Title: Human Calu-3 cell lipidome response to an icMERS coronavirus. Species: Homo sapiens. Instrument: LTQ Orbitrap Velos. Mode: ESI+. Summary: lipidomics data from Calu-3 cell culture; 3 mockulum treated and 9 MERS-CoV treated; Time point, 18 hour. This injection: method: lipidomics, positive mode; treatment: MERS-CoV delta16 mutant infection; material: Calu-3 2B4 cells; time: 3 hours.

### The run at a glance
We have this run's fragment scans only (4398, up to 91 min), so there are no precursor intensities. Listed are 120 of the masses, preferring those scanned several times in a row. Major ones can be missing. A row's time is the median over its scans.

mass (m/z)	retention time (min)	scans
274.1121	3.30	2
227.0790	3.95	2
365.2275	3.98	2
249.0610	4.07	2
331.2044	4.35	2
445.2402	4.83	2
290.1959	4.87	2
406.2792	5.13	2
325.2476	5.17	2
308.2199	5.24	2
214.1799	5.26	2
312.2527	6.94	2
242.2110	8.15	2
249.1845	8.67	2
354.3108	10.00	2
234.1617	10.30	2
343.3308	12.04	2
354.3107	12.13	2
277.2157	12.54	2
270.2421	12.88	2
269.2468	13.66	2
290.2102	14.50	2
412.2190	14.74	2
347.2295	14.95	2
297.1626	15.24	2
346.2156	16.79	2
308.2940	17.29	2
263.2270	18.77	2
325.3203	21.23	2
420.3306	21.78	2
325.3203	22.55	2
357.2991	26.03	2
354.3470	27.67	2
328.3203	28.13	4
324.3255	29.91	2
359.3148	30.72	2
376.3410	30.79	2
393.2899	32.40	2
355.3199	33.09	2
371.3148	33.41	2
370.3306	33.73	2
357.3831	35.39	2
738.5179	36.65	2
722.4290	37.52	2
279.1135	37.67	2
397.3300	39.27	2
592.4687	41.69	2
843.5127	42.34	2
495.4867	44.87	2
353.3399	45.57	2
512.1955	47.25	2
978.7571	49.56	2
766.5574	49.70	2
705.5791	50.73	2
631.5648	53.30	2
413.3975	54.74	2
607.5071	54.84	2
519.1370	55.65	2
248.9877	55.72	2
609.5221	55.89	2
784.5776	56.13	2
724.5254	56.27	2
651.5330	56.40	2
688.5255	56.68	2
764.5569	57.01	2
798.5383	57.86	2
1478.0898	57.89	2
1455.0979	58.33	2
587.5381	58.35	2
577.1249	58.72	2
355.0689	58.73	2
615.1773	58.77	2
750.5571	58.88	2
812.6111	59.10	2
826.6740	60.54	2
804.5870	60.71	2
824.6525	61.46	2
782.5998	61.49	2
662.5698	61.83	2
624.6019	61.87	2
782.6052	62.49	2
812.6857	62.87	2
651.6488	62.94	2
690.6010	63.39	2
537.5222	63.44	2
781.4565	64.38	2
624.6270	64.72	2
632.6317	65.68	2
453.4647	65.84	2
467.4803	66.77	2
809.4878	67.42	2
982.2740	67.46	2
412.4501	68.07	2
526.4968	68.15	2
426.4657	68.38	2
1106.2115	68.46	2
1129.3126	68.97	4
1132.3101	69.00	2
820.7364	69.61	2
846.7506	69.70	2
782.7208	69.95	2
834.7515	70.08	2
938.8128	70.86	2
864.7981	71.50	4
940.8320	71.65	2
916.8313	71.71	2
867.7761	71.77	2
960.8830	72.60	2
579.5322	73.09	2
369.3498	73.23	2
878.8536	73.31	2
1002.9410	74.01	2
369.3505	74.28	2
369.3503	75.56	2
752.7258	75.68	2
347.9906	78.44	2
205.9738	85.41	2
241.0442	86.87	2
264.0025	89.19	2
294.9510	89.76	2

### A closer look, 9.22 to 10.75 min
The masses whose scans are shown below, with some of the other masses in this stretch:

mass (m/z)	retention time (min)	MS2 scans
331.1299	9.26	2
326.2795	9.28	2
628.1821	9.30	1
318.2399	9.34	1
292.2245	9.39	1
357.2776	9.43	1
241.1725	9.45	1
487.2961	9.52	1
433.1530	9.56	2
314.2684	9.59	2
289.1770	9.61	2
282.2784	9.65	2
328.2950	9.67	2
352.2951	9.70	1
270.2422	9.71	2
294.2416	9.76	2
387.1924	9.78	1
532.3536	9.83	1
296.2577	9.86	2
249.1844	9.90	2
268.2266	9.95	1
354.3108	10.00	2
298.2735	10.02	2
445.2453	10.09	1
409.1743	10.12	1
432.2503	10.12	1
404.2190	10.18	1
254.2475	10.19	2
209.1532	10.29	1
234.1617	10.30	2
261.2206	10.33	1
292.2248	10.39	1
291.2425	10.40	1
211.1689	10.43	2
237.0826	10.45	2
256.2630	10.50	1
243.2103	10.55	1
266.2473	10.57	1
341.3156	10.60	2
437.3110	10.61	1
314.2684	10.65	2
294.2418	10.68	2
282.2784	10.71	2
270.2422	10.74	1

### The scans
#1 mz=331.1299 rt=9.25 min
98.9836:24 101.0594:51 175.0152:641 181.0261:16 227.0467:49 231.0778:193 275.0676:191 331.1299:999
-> Best ion formula, uncertain: C15H24O6P+.
Peak formulas, by exact mass: 101.0594 = C5H9O2+ | 175.0152 = C6H8O4P+ | 227.0467 = C10H12O4P+ | 231.0778 = C10H16O4P+ | 275.0676 = C11H16O6P+ (loss of C4H8) | 331.1299 = precursor
Possible structures for C15H23O6P [M+H]+ (probability): CCCCOP(=O)(OCC1(CO)COC1)Oc1ccccc1 (in silico): 0.15 | other: 0.85

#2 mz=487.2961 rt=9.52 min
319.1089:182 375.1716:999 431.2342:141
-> Tentatively CC(C)(C)c1cc2c(c(C(C)(C)C)c1)OP(=O)(O)Oc1c(cc(C(C)(C)C)cc1C(C)(C)C)C2 (C29H43O4P, [M+H]+). Class: Organic phosphoric acids and derivatives.
Peak formulas, by exact mass: 319.1089 = C17H20O4P+ | 375.1716 = C21H28O4P+ | 431.2342 = C25H36O4P+ (loss of C4H8)
Possible structures for C29H43O4P [M+H]+ (probability): CC(C)(C)c1cc2c(c(C(C)(C)C)c1)OP(=O)(O)Oc1c(cc(C(C)(C)C)cc1C(C)(C)C)C2: 0.54 | CC(C)(C)c1ccc2c(C(C)(C)C)c1Cc1c(C(C)(C)C)ccc(c1C(C)(C)C)OP(=O)(O)O2: 0.04 | COP1(=O)Oc2c(cc(C(C)(C)C)cc2C(C)(C)C)-c2cc(C(C)(C)C)cc(C(C)(C)C)c2O1: 0.04 | CC(C)(C)c1cc2c(c(C(C)(C)C)c1)Cc1c(cc(C(C)(C)C)cc1C(C)(C)C)OP(=O)(O)O2: 0.04 | other: 0.34

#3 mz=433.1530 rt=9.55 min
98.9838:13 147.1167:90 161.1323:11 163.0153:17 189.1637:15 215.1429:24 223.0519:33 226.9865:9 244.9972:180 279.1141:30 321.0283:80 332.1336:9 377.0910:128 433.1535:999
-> Precursor loses C4H8 to 377.0910. Low-mass fragments fit 161.1323 C12H17+, 147.1167 C11H15+. Formula candidates: C19H31O7P2+ 0.39; C24H27NaO4P+ 0.08. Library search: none.

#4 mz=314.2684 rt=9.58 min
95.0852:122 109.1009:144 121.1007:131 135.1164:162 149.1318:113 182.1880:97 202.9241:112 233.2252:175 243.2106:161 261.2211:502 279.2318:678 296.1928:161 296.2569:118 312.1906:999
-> Ion C18H36NO3+, likely [M+NH4]+ of C18H32O3; structure open.
Peak formulas, by exact mass: 95.0852 = C7H11+ | 109.1009 = C8H13+ | 121.1007 = C9H13+ | 135.1164 = C10H15+ | 149.1318 = C11H17+ | 233.2252 = C17H29+ | 243.2106 = C18H27+ | 261.2211 = C18H29O+ (loss of 2 H2O + NH3) | 279.2318 = C18H31O2+ (loss of H2O + NH3) | 296.2569 = C18H34NO2+ (loss of H2O)

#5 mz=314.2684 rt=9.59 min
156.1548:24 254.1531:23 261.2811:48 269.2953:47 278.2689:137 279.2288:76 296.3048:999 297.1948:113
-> Best ion formula, uncertain: C18H36NO3+. Some main peaks are unassigned, so the spectrum may be mixed.

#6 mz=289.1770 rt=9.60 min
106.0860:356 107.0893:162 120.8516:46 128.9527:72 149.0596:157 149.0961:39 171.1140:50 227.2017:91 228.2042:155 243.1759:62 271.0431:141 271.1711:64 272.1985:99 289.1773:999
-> Low-mass fragments fit 149.0961 C10H13O+, 106.0860 C4H12NO2+. Formula: undetermined. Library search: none.

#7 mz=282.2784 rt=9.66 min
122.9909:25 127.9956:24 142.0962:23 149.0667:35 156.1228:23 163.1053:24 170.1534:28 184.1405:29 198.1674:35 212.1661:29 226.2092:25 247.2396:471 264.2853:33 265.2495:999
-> Ion formula C18H36NO+; adduct and structure open.

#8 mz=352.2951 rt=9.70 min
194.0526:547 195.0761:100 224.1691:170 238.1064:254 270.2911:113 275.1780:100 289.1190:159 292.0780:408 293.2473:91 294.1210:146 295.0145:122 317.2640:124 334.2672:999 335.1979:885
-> Best ion formula, uncertain: C20H38N3O2+. This scan alone may not settle the call. Some main peaks are unassigned, so the spectrum may be mixed.

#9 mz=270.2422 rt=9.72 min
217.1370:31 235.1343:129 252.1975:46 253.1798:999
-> Ion formula C16H32NO2+; adduct and structure open. This scan alone may not settle the call. Some main peaks are unassigned, so the spectrum may be mixed.

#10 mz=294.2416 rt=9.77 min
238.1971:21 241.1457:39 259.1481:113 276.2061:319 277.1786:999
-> Ion formula C18H32NO2+; adduct and structure open. This scan alone may not settle the call. Some main peaks are unassigned, so the spectrum may be mixed.

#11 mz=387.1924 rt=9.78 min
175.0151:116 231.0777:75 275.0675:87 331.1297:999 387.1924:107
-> Precursor loses C4H8 to 331.1297. Formula candidates: C19H32O6P+ 0.32. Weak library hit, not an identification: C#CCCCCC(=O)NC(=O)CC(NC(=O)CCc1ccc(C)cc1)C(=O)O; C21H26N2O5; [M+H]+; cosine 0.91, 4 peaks.

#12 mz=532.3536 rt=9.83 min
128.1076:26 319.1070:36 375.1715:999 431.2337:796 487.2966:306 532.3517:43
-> Precursor loses C2H7N to 487.2966. Formula candidates: C31H51NO4P+ 0.85. If right, neutral C31H50NO4P, [M+H]+. Under C31H51NO4P+: assigned product ions: 487.2966 C29H44O4P+, 431.2337 C25H36O4P+, 375.1715 C21H28O4P+. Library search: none.

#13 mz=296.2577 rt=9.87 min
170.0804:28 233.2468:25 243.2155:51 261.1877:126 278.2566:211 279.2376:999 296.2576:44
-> Ion formula C18H34NO2+; adduct and structure open. This scan alone may not settle the call. Some main peaks are unassigned, so the spectrum may be mixed.

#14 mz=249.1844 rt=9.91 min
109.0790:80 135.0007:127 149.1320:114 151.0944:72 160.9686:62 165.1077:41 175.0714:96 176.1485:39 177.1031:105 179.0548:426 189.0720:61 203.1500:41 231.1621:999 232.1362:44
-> Ion formula C16H25O2+; adduct and structure open. This scan alone may not settle the call. Some main peaks are unassigned, so the spectrum may be mixed.

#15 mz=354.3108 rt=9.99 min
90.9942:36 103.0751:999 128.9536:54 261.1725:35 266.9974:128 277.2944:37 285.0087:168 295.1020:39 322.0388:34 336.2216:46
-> Likely siloxane background ion. This scan alone may not settle the call.

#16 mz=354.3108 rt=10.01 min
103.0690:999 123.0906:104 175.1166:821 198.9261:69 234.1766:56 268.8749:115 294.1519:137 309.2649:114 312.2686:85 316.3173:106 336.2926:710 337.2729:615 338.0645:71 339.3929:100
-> Likely siloxane background ion. This scan alone may not settle the call.

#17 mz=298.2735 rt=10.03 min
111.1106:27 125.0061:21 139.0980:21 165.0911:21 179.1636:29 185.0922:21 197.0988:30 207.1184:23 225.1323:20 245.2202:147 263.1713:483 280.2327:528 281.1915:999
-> Best ion formula, uncertain: C18H36NO2+. This scan alone may not settle the call. Some main peaks are unassigned, so the spectrum may be mixed.

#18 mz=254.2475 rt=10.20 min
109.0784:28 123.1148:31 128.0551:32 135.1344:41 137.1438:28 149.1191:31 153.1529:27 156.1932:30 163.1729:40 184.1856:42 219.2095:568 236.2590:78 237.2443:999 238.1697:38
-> Best ion formula, uncertain: C16H32NO+.
Peak formulas, by exact mass: 219.2095 = C16H27+ (loss of H2O + NH3)

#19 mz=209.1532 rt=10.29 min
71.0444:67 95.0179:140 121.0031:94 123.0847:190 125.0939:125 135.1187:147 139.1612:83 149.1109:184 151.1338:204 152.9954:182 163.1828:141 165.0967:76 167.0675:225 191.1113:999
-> Ion formula C13H21O2+; adduct and structure open. This scan alone may not settle the call. Some main peaks are unassigned, so the spectrum may be mixed.

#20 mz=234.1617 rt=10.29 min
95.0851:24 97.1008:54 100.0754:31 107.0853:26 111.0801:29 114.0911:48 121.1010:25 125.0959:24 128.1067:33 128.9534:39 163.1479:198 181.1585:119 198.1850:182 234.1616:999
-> Best ion formula, uncertain: C12H25ClNO+. This scan alone may not settle the call.
Peak formulas, by exact mass: 95.0851 = C7H11+ | 97.1008 = C7H13+ | 100.0754 = C5H10NO+ | 107.0853 = C8H11+ | 111.0801 = C7H11O+ | 114.0911 = C6H12NO+ | 121.1010 = C9H13+ | 125.0959 = C8H13O+ | 128.1067 = C7H14NO+ | 198.1850 = C12H24NO+ (loss of HCl) | 234.1616 = precursor

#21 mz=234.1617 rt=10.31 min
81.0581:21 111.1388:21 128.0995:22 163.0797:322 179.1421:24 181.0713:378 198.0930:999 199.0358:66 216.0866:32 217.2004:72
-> Best ion formula, uncertain: C12H25ClNO+. This scan alone may not settle the call. Some main peaks are unassigned, so the spectrum may be mixed.

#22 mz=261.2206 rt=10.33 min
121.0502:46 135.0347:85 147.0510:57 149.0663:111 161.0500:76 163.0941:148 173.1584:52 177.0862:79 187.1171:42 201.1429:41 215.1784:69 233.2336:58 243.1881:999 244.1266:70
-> Best ion formula, uncertain: C18H29O+. This scan alone may not settle the call. Some main peaks are unassigned, so the spectrum may be mixed.

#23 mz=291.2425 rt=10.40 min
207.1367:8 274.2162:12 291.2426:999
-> Ion C18H31N2O+, likely [M+H]+ of C18H30N2O; structure open.
Peak formulas, by exact mass: 274.2162 = C18H28NO+ (loss of NH3) | 291.2426 = precursor

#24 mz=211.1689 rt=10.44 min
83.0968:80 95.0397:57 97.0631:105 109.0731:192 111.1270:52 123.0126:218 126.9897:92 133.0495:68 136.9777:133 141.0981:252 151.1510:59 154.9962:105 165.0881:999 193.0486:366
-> Ion formula C13H23O2+; adduct and structure open. This scan alone may not settle the call. Some main peaks are unassigned, so the spectrum may be mixed.

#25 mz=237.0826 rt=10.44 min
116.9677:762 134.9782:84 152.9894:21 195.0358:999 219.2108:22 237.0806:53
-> Likely inorganic or metal-containing ion.

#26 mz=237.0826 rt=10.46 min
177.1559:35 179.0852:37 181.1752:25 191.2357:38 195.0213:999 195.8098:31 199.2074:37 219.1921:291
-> Likely inorganic or metal-containing ion. This scan alone may not settle the call.

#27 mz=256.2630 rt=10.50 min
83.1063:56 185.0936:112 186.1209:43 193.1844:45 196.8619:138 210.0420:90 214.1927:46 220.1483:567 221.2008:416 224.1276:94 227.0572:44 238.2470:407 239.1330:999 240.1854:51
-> Best ion formula, uncertain: C16H34NO+. This scan alone may not settle the call.

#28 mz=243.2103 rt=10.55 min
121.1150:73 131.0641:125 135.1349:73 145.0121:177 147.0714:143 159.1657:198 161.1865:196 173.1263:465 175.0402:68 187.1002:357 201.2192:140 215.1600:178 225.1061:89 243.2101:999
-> Ion formula C18H27+; adduct and structure open. This scan alone may not settle the call. Some main peaks are unassigned, so the spectrum may be mixed.

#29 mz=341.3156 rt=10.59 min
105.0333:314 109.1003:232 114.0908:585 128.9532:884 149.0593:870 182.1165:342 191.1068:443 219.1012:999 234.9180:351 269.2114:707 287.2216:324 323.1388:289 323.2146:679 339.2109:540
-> Best ion formula, uncertain: C20H41N2O2+. This scan alone may not settle the call.

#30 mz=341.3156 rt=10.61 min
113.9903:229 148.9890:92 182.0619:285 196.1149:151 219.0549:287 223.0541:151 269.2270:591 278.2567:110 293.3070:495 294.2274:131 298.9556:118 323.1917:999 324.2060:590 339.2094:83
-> Best ion formula, uncertain: C20H41N2O2+. This scan alone may not settle the call. Some main peaks are unassigned, so the spectrum may be mixed.

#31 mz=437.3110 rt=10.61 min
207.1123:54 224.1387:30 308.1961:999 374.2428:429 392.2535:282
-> Precursor loses C2H7N to 392.2535. Formula candidates: C23H41N4O4+ 0.71. If right, neutral C23H40N4O4, [M+H]+. Under C23H41N4O4+: fragments: 392.2535 C21H34N3O4+, 374.2428 C21H32N3O3+, 308.1961 C16H26N3O3+, 207.1123 C11H15N2O2+. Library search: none.

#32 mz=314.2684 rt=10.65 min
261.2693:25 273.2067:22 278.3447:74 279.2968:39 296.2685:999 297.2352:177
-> Best ion formula, uncertain: C18H36NO3+. Another ion of the same compound would help confirm this. Some main peaks are unassigned, so the spectrum may be mixed.

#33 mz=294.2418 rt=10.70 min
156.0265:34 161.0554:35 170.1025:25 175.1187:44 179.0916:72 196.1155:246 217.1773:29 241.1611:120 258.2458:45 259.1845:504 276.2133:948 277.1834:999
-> Best ion formula, uncertain: C18H32NO2+. This scan alone may not settle the call. Some main peaks are unassigned, so the spectrum may be mixed.

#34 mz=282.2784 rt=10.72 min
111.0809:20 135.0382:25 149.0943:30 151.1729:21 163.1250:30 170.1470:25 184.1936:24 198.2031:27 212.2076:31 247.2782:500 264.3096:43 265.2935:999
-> Ion formula C18H36NO+; adduct and structure open. This scan alone may not settle the call. Some main peaks are unassigned, so the spectrum may be mixed.

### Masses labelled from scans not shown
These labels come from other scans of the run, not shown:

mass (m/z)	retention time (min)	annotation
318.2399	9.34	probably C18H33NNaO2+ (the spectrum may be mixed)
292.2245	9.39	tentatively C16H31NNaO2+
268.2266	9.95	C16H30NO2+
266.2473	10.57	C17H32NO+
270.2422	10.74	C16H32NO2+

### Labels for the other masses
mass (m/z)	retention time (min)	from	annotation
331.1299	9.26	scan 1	tentatively C15H24O6P+
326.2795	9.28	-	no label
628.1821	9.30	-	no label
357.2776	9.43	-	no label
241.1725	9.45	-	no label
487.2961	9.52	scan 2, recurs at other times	tentatively CC(C)(C)c1cc2c(c(C(C)(C)C)c1)OP(=O)(O)Oc1c(cc(C(C)(C)C)cc1C(C)(C)C)C2, C29H43O4P [M+H]+, usually a lab contaminant (perhaps background, or a peak's tail)
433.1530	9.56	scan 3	no label
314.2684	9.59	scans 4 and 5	probably C18H32O3 [M+NH4]+
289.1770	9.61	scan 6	no label
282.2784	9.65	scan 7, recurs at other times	probably C18H36NO+ (perhaps background, or a peak's tail)
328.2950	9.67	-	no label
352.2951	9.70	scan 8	tentatively C20H38N3O2+ (the spectrum may be mixed)
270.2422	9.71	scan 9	probably C16H32NO2+ (the spectrum may be mixed)
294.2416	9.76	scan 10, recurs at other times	probably C18H32NO2+ (the spectrum may be mixed) (perhaps background, or a peak's tail)
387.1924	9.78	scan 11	no label
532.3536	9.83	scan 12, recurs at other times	no label (perhaps background, or a peak's tail)
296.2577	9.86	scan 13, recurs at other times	probably C18H34NO2+ (the spectrum may be mixed) (perhaps background, or a peak's tail)
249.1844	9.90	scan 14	probably C16H25O2+ (the spectrum may be mixed)
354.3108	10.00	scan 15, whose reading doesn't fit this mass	no label
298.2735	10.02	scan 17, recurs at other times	tentatively C18H36NO2+ (the spectrum may be mixed) (perhaps background, or a peak's tail)
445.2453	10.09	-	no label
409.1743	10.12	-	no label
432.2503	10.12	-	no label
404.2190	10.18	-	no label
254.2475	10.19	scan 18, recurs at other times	tentatively C16H32NO+ (perhaps background, or a peak's tail)
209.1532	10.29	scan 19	probably C13H21O2+ (the spectrum may be mixed)
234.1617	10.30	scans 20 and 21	tentatively C12H25ClNO+
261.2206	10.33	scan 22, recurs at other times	tentatively C18H29O+ (the spectrum may be mixed) (perhaps background, or a peak's tail)
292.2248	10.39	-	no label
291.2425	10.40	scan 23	probably C18H30N2O [M+H]+
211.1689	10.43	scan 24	probably C13H23O2+ (the spectrum may be mixed)
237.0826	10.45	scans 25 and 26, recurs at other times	probably an inorganic or metal-containing ion (perhaps background, or a peak's tail)
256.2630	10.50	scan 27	tentatively C16H34NO+
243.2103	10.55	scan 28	probably C18H27+ (the spectrum may be mixed)
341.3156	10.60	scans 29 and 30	tentatively C20H41N2O2+
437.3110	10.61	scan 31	no label
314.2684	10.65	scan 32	tentatively C18H36NO3+ (the spectrum may be mixed)
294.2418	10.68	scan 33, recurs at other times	tentatively C18H32NO2+ (the spectrum may be mixed) (perhaps background, or a peak's tail)
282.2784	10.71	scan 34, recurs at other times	probably C18H36NO+ (the spectrum may be mixed) (perhaps background, or a peak's tail)